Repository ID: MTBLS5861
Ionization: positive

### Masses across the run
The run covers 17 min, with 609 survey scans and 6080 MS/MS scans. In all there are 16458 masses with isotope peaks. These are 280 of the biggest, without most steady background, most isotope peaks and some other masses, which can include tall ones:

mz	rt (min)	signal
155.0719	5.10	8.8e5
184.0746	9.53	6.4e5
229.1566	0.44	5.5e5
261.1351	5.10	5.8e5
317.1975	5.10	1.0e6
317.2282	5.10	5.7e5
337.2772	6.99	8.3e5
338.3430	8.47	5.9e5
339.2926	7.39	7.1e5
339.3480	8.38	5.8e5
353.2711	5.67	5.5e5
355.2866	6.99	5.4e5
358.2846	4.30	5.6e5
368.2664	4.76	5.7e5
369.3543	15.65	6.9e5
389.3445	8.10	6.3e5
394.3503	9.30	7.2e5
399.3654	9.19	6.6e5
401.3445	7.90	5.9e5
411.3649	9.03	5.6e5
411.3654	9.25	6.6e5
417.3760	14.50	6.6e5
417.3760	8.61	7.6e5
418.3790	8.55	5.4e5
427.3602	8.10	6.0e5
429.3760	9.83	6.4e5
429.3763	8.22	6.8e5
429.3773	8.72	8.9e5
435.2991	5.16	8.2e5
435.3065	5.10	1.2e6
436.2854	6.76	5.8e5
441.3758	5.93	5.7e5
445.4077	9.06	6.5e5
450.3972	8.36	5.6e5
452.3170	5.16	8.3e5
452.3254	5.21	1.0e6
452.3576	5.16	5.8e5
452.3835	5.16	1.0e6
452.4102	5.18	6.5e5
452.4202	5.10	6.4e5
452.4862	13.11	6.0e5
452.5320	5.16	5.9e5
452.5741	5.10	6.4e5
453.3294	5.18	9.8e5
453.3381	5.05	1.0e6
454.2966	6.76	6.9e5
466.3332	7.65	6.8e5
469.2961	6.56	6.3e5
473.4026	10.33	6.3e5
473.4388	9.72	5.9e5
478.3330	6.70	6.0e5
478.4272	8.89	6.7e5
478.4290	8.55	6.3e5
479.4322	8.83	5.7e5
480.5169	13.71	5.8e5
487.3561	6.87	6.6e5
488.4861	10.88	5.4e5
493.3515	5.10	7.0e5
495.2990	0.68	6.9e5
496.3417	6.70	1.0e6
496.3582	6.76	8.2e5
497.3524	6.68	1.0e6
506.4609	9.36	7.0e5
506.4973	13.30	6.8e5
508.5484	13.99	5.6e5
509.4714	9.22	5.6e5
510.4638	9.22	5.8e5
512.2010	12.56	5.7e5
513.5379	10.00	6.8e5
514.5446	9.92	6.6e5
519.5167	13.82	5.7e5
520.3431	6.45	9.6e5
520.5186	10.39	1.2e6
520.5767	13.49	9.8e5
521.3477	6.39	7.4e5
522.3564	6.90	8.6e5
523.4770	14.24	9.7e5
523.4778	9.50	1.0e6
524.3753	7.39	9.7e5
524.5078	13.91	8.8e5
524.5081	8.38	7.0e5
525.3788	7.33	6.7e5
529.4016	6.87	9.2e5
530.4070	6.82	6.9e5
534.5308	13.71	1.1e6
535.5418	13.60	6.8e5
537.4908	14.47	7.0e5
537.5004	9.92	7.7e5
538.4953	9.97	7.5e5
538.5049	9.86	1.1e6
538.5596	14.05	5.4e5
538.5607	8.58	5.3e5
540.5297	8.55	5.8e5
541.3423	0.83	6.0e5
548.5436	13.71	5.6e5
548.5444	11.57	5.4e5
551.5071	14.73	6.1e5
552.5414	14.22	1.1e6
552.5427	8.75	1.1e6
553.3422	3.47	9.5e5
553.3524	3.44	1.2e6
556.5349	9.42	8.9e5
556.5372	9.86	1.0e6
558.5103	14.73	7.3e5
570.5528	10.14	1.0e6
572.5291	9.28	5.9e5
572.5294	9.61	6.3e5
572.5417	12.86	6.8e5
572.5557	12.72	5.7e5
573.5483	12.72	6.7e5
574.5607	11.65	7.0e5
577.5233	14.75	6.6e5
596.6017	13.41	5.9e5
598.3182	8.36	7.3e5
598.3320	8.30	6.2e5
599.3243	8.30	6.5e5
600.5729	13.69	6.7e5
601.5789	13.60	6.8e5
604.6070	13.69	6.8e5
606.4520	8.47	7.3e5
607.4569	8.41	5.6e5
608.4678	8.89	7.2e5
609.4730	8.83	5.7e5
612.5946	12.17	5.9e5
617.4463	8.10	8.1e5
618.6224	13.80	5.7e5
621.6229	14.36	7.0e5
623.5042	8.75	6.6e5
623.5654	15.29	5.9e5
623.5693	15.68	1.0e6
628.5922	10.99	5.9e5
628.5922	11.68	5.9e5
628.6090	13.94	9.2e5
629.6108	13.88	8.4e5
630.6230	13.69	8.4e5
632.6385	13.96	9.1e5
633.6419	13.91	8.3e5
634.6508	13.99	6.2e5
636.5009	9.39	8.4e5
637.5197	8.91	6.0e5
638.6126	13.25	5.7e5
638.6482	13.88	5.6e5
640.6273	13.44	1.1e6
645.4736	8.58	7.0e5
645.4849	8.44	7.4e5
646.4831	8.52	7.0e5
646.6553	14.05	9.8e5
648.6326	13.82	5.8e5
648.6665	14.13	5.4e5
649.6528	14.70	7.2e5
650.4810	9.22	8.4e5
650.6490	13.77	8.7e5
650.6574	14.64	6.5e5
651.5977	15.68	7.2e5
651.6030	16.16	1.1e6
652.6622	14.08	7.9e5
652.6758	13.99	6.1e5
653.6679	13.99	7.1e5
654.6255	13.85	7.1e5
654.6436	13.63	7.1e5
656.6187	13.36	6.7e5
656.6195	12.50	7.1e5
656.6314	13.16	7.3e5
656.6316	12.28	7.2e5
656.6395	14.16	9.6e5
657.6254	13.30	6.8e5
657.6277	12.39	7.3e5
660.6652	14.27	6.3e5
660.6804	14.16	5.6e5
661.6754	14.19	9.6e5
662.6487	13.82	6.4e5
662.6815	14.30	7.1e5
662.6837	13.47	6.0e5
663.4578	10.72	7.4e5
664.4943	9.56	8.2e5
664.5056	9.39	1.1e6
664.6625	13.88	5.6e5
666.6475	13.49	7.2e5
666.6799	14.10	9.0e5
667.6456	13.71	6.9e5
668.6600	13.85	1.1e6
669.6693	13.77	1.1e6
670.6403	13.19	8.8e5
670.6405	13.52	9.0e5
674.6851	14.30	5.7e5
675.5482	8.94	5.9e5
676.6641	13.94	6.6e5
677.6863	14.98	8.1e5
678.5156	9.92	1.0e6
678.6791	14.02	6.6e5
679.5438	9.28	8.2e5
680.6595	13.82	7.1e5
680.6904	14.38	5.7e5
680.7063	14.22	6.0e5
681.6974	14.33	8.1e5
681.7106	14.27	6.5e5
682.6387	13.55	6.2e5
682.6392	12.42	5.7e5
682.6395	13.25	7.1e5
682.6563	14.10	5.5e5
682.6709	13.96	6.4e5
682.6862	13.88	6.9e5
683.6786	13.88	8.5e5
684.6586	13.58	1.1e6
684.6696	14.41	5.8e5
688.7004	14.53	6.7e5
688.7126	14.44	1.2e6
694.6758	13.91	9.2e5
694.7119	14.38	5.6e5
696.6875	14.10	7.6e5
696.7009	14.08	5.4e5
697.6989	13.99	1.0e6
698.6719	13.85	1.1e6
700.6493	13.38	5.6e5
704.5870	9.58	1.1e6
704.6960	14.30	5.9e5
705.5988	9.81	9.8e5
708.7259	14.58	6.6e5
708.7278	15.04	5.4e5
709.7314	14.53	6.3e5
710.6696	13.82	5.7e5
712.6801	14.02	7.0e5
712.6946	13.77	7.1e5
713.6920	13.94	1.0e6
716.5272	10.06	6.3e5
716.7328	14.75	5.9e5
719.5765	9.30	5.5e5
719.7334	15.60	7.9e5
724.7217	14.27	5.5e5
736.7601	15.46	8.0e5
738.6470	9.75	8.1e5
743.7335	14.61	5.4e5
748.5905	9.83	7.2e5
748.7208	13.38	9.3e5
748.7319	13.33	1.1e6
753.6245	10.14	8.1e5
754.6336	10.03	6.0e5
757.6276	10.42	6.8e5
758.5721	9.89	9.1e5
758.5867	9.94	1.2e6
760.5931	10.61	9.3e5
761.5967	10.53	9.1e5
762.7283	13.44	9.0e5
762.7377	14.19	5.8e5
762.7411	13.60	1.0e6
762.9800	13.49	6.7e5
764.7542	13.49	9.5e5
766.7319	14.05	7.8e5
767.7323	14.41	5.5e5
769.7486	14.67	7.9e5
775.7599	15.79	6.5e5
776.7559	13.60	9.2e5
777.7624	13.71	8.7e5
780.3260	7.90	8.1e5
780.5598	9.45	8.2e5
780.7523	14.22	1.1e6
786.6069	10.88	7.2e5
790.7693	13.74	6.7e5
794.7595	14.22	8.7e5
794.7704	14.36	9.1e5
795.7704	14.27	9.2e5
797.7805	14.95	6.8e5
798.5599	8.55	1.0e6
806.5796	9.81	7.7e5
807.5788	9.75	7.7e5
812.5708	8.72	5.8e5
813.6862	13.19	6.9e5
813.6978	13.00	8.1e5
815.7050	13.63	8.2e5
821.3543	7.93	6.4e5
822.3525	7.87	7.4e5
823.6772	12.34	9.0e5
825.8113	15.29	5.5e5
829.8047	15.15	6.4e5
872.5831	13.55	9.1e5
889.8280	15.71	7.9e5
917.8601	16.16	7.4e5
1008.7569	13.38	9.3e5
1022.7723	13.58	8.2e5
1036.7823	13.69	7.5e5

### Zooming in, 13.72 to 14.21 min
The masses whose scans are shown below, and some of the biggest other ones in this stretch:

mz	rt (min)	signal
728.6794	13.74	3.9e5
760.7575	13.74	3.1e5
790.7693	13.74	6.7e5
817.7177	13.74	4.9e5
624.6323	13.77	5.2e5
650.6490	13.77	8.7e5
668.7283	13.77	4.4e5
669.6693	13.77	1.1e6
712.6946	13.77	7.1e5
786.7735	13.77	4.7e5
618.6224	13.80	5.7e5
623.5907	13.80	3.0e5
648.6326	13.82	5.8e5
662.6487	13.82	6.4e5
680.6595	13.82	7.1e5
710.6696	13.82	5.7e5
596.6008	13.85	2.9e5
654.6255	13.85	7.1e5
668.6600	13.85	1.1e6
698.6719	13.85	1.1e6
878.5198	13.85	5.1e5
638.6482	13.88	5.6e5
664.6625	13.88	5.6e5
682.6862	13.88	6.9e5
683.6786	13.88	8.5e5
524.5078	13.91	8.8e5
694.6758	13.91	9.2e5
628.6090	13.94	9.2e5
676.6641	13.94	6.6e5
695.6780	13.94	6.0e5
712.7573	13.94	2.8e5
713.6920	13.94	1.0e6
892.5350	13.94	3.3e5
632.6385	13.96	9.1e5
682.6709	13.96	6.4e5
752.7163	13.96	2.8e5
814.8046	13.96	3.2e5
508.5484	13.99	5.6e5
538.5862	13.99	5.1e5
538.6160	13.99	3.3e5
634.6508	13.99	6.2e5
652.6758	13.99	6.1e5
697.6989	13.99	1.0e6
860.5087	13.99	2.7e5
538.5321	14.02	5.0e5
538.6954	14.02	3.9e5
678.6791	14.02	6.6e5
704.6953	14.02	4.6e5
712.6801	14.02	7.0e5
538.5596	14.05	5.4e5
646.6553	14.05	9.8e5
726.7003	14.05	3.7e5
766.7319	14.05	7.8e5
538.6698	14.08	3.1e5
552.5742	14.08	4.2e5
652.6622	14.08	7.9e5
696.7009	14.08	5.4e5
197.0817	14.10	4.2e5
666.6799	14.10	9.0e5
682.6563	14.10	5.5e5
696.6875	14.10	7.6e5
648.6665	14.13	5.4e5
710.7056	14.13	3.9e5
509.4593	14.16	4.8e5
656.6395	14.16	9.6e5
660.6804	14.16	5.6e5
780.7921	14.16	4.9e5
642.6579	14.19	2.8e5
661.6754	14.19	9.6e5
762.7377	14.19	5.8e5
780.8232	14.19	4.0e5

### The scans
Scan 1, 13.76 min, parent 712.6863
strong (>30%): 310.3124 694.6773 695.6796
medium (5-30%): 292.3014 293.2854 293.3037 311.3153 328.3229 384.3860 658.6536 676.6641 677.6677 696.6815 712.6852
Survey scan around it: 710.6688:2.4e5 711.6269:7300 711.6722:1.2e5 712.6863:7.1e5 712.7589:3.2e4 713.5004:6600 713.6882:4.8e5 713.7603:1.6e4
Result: Likely formula C44H89NO5 ([M+H]+, ion C44H90NO5+). Estimated probability 0.92. Class: Sphingolipids.
Peaks:
712.6852: precursor
694.6773: C44H88NO4+
676.6641: C44H86NO3+
658.6536: C44H84NO2+
384.3860: C24H50NO2+
328.3229: C20H42NO2+
310.3124: C20H40NO+
293.2854: C20H37O+
292.3014: C20H38N+

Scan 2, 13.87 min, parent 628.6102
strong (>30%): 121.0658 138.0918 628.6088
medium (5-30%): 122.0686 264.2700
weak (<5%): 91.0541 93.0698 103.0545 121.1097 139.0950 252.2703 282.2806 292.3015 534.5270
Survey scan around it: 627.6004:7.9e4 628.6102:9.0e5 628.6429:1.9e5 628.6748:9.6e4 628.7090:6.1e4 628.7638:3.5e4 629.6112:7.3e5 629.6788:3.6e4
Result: Level 3: Cer 18:1;O2/24:2 | C42H79NO3 | [M+H-H2O]+.
Peaks:
628.6088: precursor
534.5270: C35H68NO2+
292.3015: C20H38N+
282.2806: C18H36NO+
264.2700: C18H34N+
138.0918: C8H12NO+
121.0658: C8H9O+
103.0545: C8H7+
93.0698: C7H9+
91.0541: C7H7+

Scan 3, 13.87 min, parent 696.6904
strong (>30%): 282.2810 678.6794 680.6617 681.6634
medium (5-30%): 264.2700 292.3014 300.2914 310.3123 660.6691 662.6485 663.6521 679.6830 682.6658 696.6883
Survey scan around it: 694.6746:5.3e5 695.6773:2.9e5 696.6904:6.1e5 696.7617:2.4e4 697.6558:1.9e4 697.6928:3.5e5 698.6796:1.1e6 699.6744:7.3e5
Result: Likely formula C44H89NO4 ([M+H]+, ion C44H90NO4+). Estimated probability 0.97.
Peaks:
696.6883: precursor
680.6617: C43H86NO4+
678.6794: C44H88NO3+
662.6485: C43H84NO3+
660.6691: C44H86NO2+
310.3123: C20H40NO+
300.2914: C18H38NO2+
292.3014: C20H38N+
282.2810: C18H36NO+
264.2700: C18H34N+

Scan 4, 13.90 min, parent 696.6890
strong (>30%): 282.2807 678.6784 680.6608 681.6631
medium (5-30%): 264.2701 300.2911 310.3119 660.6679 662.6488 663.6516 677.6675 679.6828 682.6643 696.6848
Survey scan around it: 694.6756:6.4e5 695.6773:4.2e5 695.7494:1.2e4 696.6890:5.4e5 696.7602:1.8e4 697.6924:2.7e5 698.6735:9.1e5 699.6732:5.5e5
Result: Likely formula C44H89NO4 ([M+H]+, ion C44H90NO4+). Estimated probability 0.97.
Peaks:
696.6848: precursor
680.6608: C43H86NO4+
678.6784: C44H88NO3+
662.6488: C43H84NO3+
660.6679: C44H86NO2+
310.3119: C20H40NO+
300.2911: C18H38NO2+
282.2807: C18H36NO+
264.2701: C18H34N+

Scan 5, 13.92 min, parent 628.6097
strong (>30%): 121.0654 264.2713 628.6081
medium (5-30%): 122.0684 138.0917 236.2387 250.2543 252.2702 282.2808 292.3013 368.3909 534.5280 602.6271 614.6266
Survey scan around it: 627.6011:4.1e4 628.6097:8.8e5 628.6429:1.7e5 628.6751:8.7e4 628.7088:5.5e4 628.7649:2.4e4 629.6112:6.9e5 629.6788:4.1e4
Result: [M+H-H2O]+ of Cer 18:1;O2/24:2, C42H79NO3 (rule-based lipid annotation). Double-bond positions are not determined.
Peaks:
628.6081: precursor
534.5280: C35H68NO2+
368.3909: C24H50NO+
292.3013: C20H38N+
282.2808: C18H36NO+
264.2713: C18H34N+
252.2702: C17H34N+
250.2543: C17H32N+
236.2387: C16H30N+
138.0917: C8H12NO+
121.0654: C8H9O+

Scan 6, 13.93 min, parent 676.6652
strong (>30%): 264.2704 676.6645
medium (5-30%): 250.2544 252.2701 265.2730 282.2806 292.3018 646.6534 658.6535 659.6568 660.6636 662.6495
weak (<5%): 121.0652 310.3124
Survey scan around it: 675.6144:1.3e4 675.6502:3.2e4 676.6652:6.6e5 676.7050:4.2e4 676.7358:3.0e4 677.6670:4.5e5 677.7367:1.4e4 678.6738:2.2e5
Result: Elutes with scan 1, and together they fit one molecule, C44H89NO5, as [M+H]+ there and [M+H-2H2O]+ here. From this scan alone: ceramide; Cer 18:1;O2/26:1; C44H85NO3; [M+H]+. Double-bond positions are not determined.
Peaks:
676.6645: precursor
662.6495: C43H84NO3+
658.6535: C44H84NO2+
646.6534: C43H84NO2+
310.3124: C20H40NO+
292.3018: C20H38N+
282.2806: C18H36NO+
264.2704: C18H34N+
252.2701: C17H34N+
250.2544: C17H32N+
121.0652: C8H9O+

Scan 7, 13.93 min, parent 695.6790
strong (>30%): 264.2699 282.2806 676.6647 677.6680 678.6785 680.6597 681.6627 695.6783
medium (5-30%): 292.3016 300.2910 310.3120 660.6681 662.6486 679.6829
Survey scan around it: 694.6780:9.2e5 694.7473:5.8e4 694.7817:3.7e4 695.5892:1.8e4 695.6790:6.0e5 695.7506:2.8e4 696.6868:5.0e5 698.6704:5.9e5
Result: Likely the lipid Cer 44:1;O3 (C44H87NO4, [M+H]+). What was isolated is the M+1 isotope of that ion. Estimated probability 0.77.

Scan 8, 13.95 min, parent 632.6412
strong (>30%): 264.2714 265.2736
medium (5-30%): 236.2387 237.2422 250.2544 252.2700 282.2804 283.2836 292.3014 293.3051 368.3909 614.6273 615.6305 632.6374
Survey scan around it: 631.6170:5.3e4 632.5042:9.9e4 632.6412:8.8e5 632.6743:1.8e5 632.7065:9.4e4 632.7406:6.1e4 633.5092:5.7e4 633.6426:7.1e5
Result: Ion formula C42H82NO2+; adduct and structure open.

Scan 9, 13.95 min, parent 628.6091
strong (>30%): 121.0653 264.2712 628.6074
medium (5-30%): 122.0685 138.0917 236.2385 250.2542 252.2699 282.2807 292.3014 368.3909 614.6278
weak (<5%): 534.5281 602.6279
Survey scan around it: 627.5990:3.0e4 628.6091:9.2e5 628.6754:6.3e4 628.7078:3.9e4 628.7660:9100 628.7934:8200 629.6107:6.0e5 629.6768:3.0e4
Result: Fragments are those of a ceramide. Mass fits Cer 18:1;O2/24:2, C42H79NO3, as [M+H-H2O]+.
Peaks:
628.6074: precursor
534.5281: C35H68NO2+
368.3909: C24H50NO+
292.3014: C20H38N+
282.2807: C18H36NO+
264.2712: C18H34N+
252.2699: C17H34N+
250.2542: C17H32N+
236.2385: C16H30N+
138.0917: C8H12NO+
121.0653: C8H9O+

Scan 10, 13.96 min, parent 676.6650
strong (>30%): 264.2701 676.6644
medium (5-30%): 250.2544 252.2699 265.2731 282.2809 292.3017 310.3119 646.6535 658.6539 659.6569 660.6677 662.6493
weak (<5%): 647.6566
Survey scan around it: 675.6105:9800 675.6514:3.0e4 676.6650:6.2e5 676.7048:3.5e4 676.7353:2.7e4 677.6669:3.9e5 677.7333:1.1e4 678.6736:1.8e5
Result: Comes out with scan 1, and the two masses fit one molecule, C44H89NO5, as [M+H]+ there and [M+H-2H2O]+ here. Without that clue: The fragments point to ceramide: Cer 18:1;O2/26:1, C44H85NO3, [M+H]+.
Peaks:
676.6644: precursor
662.6493: C43H84NO3+
658.6539: C44H84NO2+
646.6535: C43H84NO2+
310.3119: C20H40NO+
292.3017: C20H38N+
282.2809: C18H36NO+
264.2701: C18H34N+
252.2699: C17H34N+
250.2544: C17H32N+

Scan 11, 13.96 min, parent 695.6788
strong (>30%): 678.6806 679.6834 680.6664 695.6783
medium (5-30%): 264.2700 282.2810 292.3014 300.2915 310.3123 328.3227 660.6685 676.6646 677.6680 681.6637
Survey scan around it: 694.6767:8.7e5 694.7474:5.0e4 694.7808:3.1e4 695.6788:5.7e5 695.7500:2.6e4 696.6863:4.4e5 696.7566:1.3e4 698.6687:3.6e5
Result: Tentative composition C44H88NO4+. What was isolated is the M+1 isotope of that ion.

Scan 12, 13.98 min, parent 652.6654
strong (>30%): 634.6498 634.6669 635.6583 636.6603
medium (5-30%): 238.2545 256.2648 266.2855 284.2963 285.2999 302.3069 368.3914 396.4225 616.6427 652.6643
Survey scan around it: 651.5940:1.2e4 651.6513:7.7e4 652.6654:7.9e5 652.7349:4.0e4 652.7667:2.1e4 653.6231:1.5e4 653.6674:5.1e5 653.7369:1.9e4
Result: Likely formula C42H85NO3 ([M+H]+, ion C42H86NO3+). Estimated probability 1.00. Class: Sphingolipids.
Peaks:
652.6643: precursor
634.6498: C42H84NO2+
616.6427: C42H82NO+
396.4225: C26H54NO+
368.3914: C24H50NO+
302.3069: C18H40NO2+
284.2963: C18H38NO+
266.2855: C18H36N+
256.2648: C16H34NO+
238.2545: C16H32N+

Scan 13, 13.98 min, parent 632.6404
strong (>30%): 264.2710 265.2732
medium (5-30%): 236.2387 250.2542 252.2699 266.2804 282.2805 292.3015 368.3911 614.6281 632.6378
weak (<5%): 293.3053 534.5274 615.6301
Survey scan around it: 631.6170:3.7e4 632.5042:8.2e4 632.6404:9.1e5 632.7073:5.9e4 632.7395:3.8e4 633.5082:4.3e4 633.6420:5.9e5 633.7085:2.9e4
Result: Lipid: Cer 18:1;O2/24:0 (C42H83NO3, [M+H-H2O]+). Double-bond positions are not determined.
Peaks:
632.6378: precursor
614.6281: C42H80NO+
534.5274: C35H68NO2+
368.3911: C24H50NO+
292.3015: C20H38N+
282.2805: C18H36NO+
264.2710: C18H34N+
252.2699: C17H34N+
250.2542: C17H32N+
236.2387: C16H30N+

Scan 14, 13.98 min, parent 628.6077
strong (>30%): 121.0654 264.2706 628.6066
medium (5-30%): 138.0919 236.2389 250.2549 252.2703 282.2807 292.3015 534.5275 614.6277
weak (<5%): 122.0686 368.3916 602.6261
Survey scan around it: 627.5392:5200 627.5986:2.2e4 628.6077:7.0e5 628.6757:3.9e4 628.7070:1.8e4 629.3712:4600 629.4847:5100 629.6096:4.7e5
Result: Lipid: Cer 18:1;O2/24:2 (C42H79NO3, [M+H-H2O]+). Double-bond positions are not determined.
Peaks:
628.6066: precursor
534.5275: C35H68NO2+
292.3015: C20H38N+
282.2807: C18H36NO+
264.2706: C18H34N+
252.2703: C17H34N+
250.2549: C17H32N+
236.2389: C16H30N+
138.0919: C8H12NO+
121.0654: C8H9O+

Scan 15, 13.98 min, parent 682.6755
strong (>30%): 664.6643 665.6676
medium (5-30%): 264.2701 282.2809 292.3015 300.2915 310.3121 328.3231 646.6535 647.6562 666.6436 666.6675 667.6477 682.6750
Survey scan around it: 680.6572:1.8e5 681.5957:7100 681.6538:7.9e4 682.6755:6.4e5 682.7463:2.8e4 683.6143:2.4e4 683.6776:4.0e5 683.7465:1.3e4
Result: Tentatively the lipid Cer 43:0;O3 (C43H87NO4, [M+H]+). Estimated probability 0.50.
Peaks:
682.6750: precursor
666.6436: C42H84NO4+
664.6643: C43H86NO3+
646.6535: C43H84NO2+
328.3231: C20H42NO2+
310.3121: C20H40NO+
300.2915: C18H38NO2+
292.3015: C20H38N+
282.2809: C18H36NO+
264.2701: C18H34N+

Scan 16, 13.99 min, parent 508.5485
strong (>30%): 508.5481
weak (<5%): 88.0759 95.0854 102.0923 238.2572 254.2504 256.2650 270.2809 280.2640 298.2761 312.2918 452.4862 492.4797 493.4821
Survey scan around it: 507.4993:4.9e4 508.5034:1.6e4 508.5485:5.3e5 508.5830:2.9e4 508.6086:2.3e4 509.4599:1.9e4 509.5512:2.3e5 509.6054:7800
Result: Neutral losses: C4H8 to 452.4862. Fragments with one fitting formula: 102.0923 C5H12NO+, 95.0854 C7H11+, 88.0759 C4H10NO+.

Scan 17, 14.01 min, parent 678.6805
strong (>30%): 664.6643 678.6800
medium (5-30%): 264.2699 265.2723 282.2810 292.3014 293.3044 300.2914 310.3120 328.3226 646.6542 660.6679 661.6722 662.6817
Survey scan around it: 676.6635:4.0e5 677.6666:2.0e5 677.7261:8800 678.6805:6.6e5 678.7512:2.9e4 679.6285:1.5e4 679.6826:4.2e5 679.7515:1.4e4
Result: Appears at about the same time as scan 3, and the two masses fit one molecule, C44H89NO4, as [M+H]+ there and [M+H-H2O]+ here. The ion is then C44H88NO3+.
Peaks:
678.6800: precursor
664.6643: C43H86NO3+
660.6679: C44H86NO2+
646.6542: C43H84NO2+
328.3226: C20H42NO2+
310.3120: C20H40NO+
300.2914: C18H38NO2+
292.3014: C20H38N+
282.2810: C18H36NO+
264.2699: C18H34N+

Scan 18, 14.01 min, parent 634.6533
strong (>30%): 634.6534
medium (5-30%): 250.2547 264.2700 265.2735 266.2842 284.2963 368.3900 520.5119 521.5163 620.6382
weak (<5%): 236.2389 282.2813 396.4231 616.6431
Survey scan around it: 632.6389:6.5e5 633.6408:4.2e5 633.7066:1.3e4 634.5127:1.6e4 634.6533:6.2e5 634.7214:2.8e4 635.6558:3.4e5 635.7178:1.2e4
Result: Tentative composition C42H84NO2+. Estimated probability 0.71.
Peaks:
634.6534: precursor
620.6382: C41H82NO2+
616.6431: C42H82NO+
520.5119: C34H66NO2+
396.4231: C26H54NO+
368.3900: C24H50NO+
284.2963: C18H38NO+
282.2813: C18H36NO+
266.2842: C18H36N+
264.2700: C18H34N+
250.2547: C17H32N+
236.2389: C16H30N+

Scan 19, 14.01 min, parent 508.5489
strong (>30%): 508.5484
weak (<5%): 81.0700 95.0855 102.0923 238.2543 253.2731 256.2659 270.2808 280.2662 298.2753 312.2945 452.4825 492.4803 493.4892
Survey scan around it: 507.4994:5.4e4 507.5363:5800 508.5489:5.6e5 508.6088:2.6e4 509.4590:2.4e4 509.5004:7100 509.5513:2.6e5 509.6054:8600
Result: Neutral losses: C4H8 to 452.4825. Fragments with one fitting formula: 102.0923 C5H12NO+, 95.0855 C7H11+, 81.0700 C6H9+.

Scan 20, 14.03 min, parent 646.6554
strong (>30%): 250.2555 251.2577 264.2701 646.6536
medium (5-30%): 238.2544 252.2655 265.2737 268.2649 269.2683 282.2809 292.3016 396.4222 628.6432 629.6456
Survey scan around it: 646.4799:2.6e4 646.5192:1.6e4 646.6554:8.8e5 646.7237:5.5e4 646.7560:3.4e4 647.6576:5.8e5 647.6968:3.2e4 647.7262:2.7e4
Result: Fragments are those of a ceramide. Mass fits Cer 43:1;O2, C43H85NO3, as [M+H-H2O]+.
Peaks:
646.6536: precursor
628.6432: C43H82NO+
396.4222: C26H54NO+
292.3016: C20H38N+
282.2809: C18H36NO+
268.2649: C17H34NO+
264.2701: C18H34N+
250.2555: C17H32N+
238.2544: C16H32N+

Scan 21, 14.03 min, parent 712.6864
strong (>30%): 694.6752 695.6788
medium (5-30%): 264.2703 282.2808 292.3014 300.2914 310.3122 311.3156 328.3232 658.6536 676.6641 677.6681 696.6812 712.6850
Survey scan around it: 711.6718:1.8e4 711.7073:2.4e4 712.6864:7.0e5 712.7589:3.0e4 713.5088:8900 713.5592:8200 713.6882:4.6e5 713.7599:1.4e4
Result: Likely formula C44H89NO5 ([M+H]+, ion C44H90NO5+). Estimated probability 0.91. Class: Sphingolipids.
Peaks:
712.6850: precursor
694.6752: C44H88NO4+
676.6641: C44H86NO3+
658.6536: C44H84NO2+
328.3232: C20H42NO2+
310.3122: C20H40NO+
300.2914: C18H38NO2+
292.3014: C20H38N+
282.2808: C18H36NO+
264.2703: C18H34N+

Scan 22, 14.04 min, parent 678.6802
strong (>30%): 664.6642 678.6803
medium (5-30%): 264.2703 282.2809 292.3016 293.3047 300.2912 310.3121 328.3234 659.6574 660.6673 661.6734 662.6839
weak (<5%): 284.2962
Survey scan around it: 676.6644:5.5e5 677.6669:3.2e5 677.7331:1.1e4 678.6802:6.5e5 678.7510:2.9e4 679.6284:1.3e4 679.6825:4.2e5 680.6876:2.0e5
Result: Comes out with scan 3, and together they fit one molecule, C44H89NO4, as [M+H]+ there and [M+H-H2O]+ here. That would make the ion C44H88NO3+.
Peaks:
678.6803: precursor
664.6642: C43H86NO3+
660.6673: C44H86NO2+
328.3234: C20H42NO2+
310.3121: C20H40NO+
300.2912: C18H38NO2+
292.3016: C20H38N+
284.2962: C18H38NO+
282.2809: C18H36NO+
264.2703: C18H34N+

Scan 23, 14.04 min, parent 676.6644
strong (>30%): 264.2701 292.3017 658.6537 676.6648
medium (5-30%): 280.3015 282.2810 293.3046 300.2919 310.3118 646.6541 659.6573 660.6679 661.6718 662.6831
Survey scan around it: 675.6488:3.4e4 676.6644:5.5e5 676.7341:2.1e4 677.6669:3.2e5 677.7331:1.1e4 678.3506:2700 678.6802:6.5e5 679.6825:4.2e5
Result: This mass peaks at the same time as that of scan 1, and the two masses fit one molecule, C44H89NO5, as [M+H]+ there and [M+H-2H2O]+ here. From this scan alone: Fragments are those of a ceramide. Mass fits Cer 44:2;O2, C44H85NO3, as [M+H]+. Sum composition; the individual chains are not resolved.
Peaks:
676.6648: precursor
658.6537: C44H84NO2+
646.6541: C43H84NO2+
310.3118: C20H40NO+
300.2919: C18H38NO2+
292.3017: C20H38N+
282.2810: C18H36NO+
280.3015: C19H38N+
264.2701: C18H34N+

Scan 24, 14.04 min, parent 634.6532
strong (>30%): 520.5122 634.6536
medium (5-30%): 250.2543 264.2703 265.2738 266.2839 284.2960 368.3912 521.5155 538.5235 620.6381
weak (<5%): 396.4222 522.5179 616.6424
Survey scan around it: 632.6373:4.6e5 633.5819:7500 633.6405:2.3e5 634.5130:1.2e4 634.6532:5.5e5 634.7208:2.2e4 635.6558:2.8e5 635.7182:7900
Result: Tentative composition C42H84NO2+. Estimated probability 0.71.
Peaks:
634.6536: precursor
620.6381: C41H82NO2+
616.6424: C42H82NO+
520.5122: C34H66NO2+
396.4222: C26H54NO+
368.3912: C24H50NO+
284.2960: C18H38NO+
266.2839: C18H36N+
264.2703: C18H34N+
250.2543: C17H32N+

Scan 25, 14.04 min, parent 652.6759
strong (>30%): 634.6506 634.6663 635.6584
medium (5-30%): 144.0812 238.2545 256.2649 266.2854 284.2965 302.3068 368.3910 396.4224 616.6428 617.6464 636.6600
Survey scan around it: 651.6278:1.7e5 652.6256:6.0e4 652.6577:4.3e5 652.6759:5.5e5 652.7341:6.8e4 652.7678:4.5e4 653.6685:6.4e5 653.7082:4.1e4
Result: Neutral losses: H2O to 634.6663. Fragments with one fitting formula: 144.0812 C10H10N+. The spectrum may be mixed.

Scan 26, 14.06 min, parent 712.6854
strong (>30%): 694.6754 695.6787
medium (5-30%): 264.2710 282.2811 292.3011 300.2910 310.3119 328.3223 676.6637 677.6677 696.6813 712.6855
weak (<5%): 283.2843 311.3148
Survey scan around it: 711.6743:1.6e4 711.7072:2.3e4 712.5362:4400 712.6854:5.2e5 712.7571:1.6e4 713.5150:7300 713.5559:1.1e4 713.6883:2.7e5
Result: Likely formula C44H89NO5 ([M+H]+, ion C44H90NO5+). Estimated probability 0.90.
Peaks:
712.6855: precursor
694.6754: C44H88NO4+
676.6637: C44H86NO3+
328.3223: C20H42NO2+
310.3119: C20H40NO+
300.2910: C18H38NO2+
292.3011: C20H38N+
282.2811: C18H36NO+
264.2710: C18H34N+

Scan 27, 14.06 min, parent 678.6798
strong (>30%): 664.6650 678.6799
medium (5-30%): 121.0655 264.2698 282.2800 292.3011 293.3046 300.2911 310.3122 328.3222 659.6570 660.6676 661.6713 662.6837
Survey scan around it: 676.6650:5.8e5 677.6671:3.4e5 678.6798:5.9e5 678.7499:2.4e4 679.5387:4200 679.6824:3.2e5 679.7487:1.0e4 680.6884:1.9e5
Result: Appears at about the same time as scan 3, and together they fit one molecule, C44H89NO4, as [M+H]+ there and [M+H-H2O]+ here. So this ion is probably C44H88NO3+.
Peaks:
678.6799: precursor
664.6650: C43H86NO3+
660.6676: C44H86NO2+
328.3222: C20H42NO2+
310.3122: C20H40NO+
300.2911: C18H38NO2+
292.3011: C20H38N+
282.2800: C18H36NO+
264.2698: C18H34N+
121.0655: C8H9O+

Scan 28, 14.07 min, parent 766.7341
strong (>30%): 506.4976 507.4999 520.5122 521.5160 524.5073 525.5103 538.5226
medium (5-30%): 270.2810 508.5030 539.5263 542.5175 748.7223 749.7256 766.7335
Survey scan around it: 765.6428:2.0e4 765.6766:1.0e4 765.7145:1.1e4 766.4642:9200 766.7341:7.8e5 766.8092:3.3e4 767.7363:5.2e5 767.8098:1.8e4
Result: Tentatively CCCCCCCCCCCCCCCC(O)C(CO)NC(=O)CC(CCCCCCCCCCCCC)OC(=O)CCCCCCCCCCCCC or a related isomer (C48H95NO5, [M+H]+). Estimated probability 0.52.
Peaks:
766.7335: precursor
748.7223: C48H94NO4+
542.5175: C33H68NO4+
538.5226: C34H68NO3+
524.5073: C33H66NO3+
520.5122: C34H66NO2+
506.4976: C33H64NO2+
270.2810: C17H36NO+
Candidates for C48H95NO5 [M+H]+, with the chance of each:
CCCCCCCCCCCCCCCC(O)C(CO)NC(=O)CC(CCCCCCCCCCCCC)OC(=O)CCCCCCCCCCCCC (0.26)
not listed (0.74)

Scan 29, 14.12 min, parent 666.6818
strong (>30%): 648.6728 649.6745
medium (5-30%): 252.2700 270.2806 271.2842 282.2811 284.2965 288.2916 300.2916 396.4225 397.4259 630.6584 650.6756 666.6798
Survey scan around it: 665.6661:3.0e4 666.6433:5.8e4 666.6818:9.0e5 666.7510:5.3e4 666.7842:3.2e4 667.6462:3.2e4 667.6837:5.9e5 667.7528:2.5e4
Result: Ion formula C43H88NO3+; adduct and structure open. Estimated probability 1.00.
Peaks:
666.6798: precursor
630.6584: C43H84NO+
396.4225: C26H54NO+
300.2916: C18H38NO2+
288.2916: C17H38NO2+
284.2965: C18H38NO+
282.2811: C18H36NO+
270.2806: C17H36NO+
252.2700: C17H34N+

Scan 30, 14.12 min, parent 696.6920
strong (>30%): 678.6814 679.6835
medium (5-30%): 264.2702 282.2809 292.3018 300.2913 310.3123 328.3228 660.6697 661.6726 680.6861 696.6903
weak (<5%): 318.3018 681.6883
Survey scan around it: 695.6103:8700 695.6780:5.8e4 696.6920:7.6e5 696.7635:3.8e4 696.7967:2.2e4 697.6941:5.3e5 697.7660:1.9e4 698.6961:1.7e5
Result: Tentatively the lipid Cer 44:0;O3 (C44H89NO4, [M+H]+). Estimated probability 0.58.
Peaks:
696.6903: precursor
678.6814: C44H88NO3+
660.6697: C44H86NO2+
328.3228: C20H42NO2+
310.3123: C20H40NO+
300.2913: C18H38NO2+
292.3018: C20H38N+
282.2809: C18H36NO+
264.2702: C18H34N+

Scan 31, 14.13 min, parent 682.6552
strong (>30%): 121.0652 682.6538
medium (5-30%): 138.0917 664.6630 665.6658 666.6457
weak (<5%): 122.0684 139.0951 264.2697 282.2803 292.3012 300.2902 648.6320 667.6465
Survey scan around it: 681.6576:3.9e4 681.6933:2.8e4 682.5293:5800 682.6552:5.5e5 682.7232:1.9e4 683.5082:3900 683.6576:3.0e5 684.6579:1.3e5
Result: No annotation.

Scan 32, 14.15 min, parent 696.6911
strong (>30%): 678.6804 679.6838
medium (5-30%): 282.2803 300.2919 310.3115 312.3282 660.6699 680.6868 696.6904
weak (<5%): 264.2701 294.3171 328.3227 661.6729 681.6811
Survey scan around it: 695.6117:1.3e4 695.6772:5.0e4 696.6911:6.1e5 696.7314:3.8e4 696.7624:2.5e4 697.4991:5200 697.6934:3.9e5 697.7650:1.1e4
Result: Tentatively the lipid Cer 44:0;O3 (C44H89NO4, [M+H]+). Estimated probability 0.58.
Peaks:
696.6904: precursor
678.6804: C44H88NO3+
660.6699: C44H86NO2+
328.3227: C20H42NO2+
312.3282: C20H42NO+
310.3115: C20H40NO+
300.2919: C18H38NO2+
282.2803: C18H36NO+
264.2701: C18H34N+

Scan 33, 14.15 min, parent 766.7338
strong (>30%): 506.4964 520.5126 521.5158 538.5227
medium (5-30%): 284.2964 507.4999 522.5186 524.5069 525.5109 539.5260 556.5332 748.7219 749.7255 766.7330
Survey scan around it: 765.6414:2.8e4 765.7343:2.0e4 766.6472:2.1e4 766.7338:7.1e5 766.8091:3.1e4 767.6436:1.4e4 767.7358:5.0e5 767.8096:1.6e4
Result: Tentatively CCCCCCCCCCCCCCCC(O)C(CO)NC(=O)CC(CCCCCCCCCCCCC)OC(=O)CCCCCCCCCCCCC or a related isomer (C48H95NO5, [M+H]+). Estimated probability 0.52. Class: Fatty Acyls.
Peaks:
766.7330: precursor
748.7219: C48H94NO4+
556.5332: C34H70NO4+
538.5227: C34H68NO3+
524.5069: C33H66NO3+
520.5126: C34H66NO2+
506.4964: C33H64NO2+
284.2964: C18H38NO+
Candidates for C48H95NO5 [M+H]+, with the chance of each:
CCCCCCCCCCCCCCCC(O)C(CO)NC(=O)CC(CCCCCCCCCCCCC)OC(=O)CCCCCCCCCCCCC (0.26)
not listed (0.74)

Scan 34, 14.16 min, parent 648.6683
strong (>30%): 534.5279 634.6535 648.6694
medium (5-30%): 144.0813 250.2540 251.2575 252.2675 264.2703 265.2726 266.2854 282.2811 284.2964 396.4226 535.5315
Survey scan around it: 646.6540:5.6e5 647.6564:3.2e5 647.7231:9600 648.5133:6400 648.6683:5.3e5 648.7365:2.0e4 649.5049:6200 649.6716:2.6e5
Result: Tentative composition C43H86NO2+. Estimated probability 0.75.
Peaks:
648.6694: precursor
634.6535: C42H84NO2+
534.5279: C35H68NO2+
396.4226: C26H54NO+
284.2964: C18H38NO+
282.2811: C18H36NO+
266.2854: C18H36N+
264.2703: C18H34N+
250.2540: C17H32N+

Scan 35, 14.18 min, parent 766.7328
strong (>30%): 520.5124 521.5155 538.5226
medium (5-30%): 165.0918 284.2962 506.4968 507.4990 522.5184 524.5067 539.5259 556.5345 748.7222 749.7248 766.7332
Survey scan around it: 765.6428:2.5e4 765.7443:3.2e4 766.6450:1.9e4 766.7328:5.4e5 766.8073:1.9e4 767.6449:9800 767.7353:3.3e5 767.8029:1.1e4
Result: Tentatively CCCCCCCCCCCCCCCC(O)C(CO)NC(=O)CC(CCCCCCCCCCCCC)OC(=O)CCCCCCCCCCCCC or a related isomer (C48H95NO5, [M+H]+). Estimated probability 0.52.
Peaks:
766.7332: precursor
748.7222: C48H94NO4+
556.5345: C34H70NO4+
538.5226: C34H68NO3+
524.5067: C33H66NO3+
520.5124: C34H66NO2+
506.4968: C33H64NO2+
284.2962: C18H38NO+
165.0918: C10H13O2+
Candidates for C48H95NO5 [M+H]+, with the chance of each:
CCCCCCCCCCCCCCCC(O)C(CO)NC(=O)CC(CCCCCCCCCCCCC)OC(=O)CCCCCCCCCCCCC (0.26)
not listed (0.74)

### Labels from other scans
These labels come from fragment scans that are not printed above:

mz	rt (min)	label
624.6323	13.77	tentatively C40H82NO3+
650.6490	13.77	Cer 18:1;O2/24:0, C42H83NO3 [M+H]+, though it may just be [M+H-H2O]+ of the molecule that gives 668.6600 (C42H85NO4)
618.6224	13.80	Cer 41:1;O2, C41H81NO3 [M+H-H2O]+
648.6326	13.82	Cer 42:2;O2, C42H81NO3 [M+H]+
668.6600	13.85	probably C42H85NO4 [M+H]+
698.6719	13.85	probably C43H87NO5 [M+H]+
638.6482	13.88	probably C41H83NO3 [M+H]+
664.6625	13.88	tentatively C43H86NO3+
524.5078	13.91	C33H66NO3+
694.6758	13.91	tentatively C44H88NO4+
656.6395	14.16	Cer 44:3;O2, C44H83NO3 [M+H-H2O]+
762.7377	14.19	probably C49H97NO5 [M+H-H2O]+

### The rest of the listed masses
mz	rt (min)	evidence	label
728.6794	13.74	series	likely a PEG-type polymer or detergent, in a series 44.026 Da apart in neutral mass
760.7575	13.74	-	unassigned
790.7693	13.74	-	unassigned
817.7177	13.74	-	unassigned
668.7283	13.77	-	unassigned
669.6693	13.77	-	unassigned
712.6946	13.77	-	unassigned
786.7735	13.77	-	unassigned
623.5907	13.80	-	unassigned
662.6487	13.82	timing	probably [M+H-2H2O]+ of the molecule that gives 698.6719 (C43H87NO5)
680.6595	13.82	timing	probably [M+H-H2O]+ of the molecule that gives 698.6719 (C43H87NO5)
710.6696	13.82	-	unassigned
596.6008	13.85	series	likely a PEG-type polymer or detergent, in a series 44.026 Da apart in neutral mass
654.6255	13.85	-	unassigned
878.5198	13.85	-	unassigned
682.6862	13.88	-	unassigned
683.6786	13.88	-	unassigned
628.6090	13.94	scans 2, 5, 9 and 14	Cer 18:1;O2/24:2, C42H79NO3 [M+H-H2O]+
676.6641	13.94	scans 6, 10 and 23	Cer 18:1;O2/26:1, C44H85NO3 [M+H]+
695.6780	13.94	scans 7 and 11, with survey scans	probably an isotope peak of 694.6758
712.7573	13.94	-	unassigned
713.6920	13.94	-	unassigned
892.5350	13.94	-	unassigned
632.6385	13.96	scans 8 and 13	Cer 18:1;O2/24:0, C42H83NO3 [M+H-H2O]+
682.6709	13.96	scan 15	tentatively Cer 43:0;O3, C43H87NO4 [M+H]+
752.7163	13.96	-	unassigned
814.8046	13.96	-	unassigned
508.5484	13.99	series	likely a PEG-type polymer or detergent, in a series 44.026 Da apart in neutral mass
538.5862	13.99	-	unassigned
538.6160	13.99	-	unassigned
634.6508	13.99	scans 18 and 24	tentatively C42H84NO2+
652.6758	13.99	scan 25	unassigned
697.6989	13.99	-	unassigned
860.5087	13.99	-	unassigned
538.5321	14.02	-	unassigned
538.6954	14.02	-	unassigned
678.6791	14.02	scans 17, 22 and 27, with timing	probably [M+H-H2O]+ of the molecule that gives 696.6875 (tentatively Cer 44:0;O3)
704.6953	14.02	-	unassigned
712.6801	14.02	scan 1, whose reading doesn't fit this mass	unassigned
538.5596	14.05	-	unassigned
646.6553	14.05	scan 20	Cer 43:1;O2, C43H85NO3 [M+H-H2O]+
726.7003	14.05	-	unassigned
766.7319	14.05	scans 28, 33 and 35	tentatively CCCCCCCCCCCCCCCC(O)C(CO)NC(=O)CC(CCCCCCCCCCCCC)OC(=O)CCCCCCCCCCCCC or an isomer, C48H95NO5 [M+H]+
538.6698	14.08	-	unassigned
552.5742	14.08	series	likely a PEG-type polymer or detergent, in a series 44.026 Da apart in neutral mass
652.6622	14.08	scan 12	probably C42H85NO3 [M+H]+
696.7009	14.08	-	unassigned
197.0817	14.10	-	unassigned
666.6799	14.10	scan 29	C43H88NO3+
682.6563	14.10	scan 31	unassigned
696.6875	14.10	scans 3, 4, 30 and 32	tentatively Cer 44:0;O3, C44H89NO4 [M+H]+
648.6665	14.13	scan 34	tentatively C43H86NO2+
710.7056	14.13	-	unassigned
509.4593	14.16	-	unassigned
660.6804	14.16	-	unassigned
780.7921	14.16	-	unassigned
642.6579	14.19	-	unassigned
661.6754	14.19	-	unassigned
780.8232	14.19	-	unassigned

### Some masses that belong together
- At 13.85 min, 3 masses probably come from one molecule, C43H87NO5: 698.6719 [M+H]+, 680.6595 [M+H-H2O]+ and 662.6487 [M+H-2H2O]+.
- At 14.10 min, 2 masses probably come from one molecule, tentatively Cer 44:0;O3 (C44H89NO4): 696.6875 [M+H]+ and 678.6791 [M+H-H2O]+.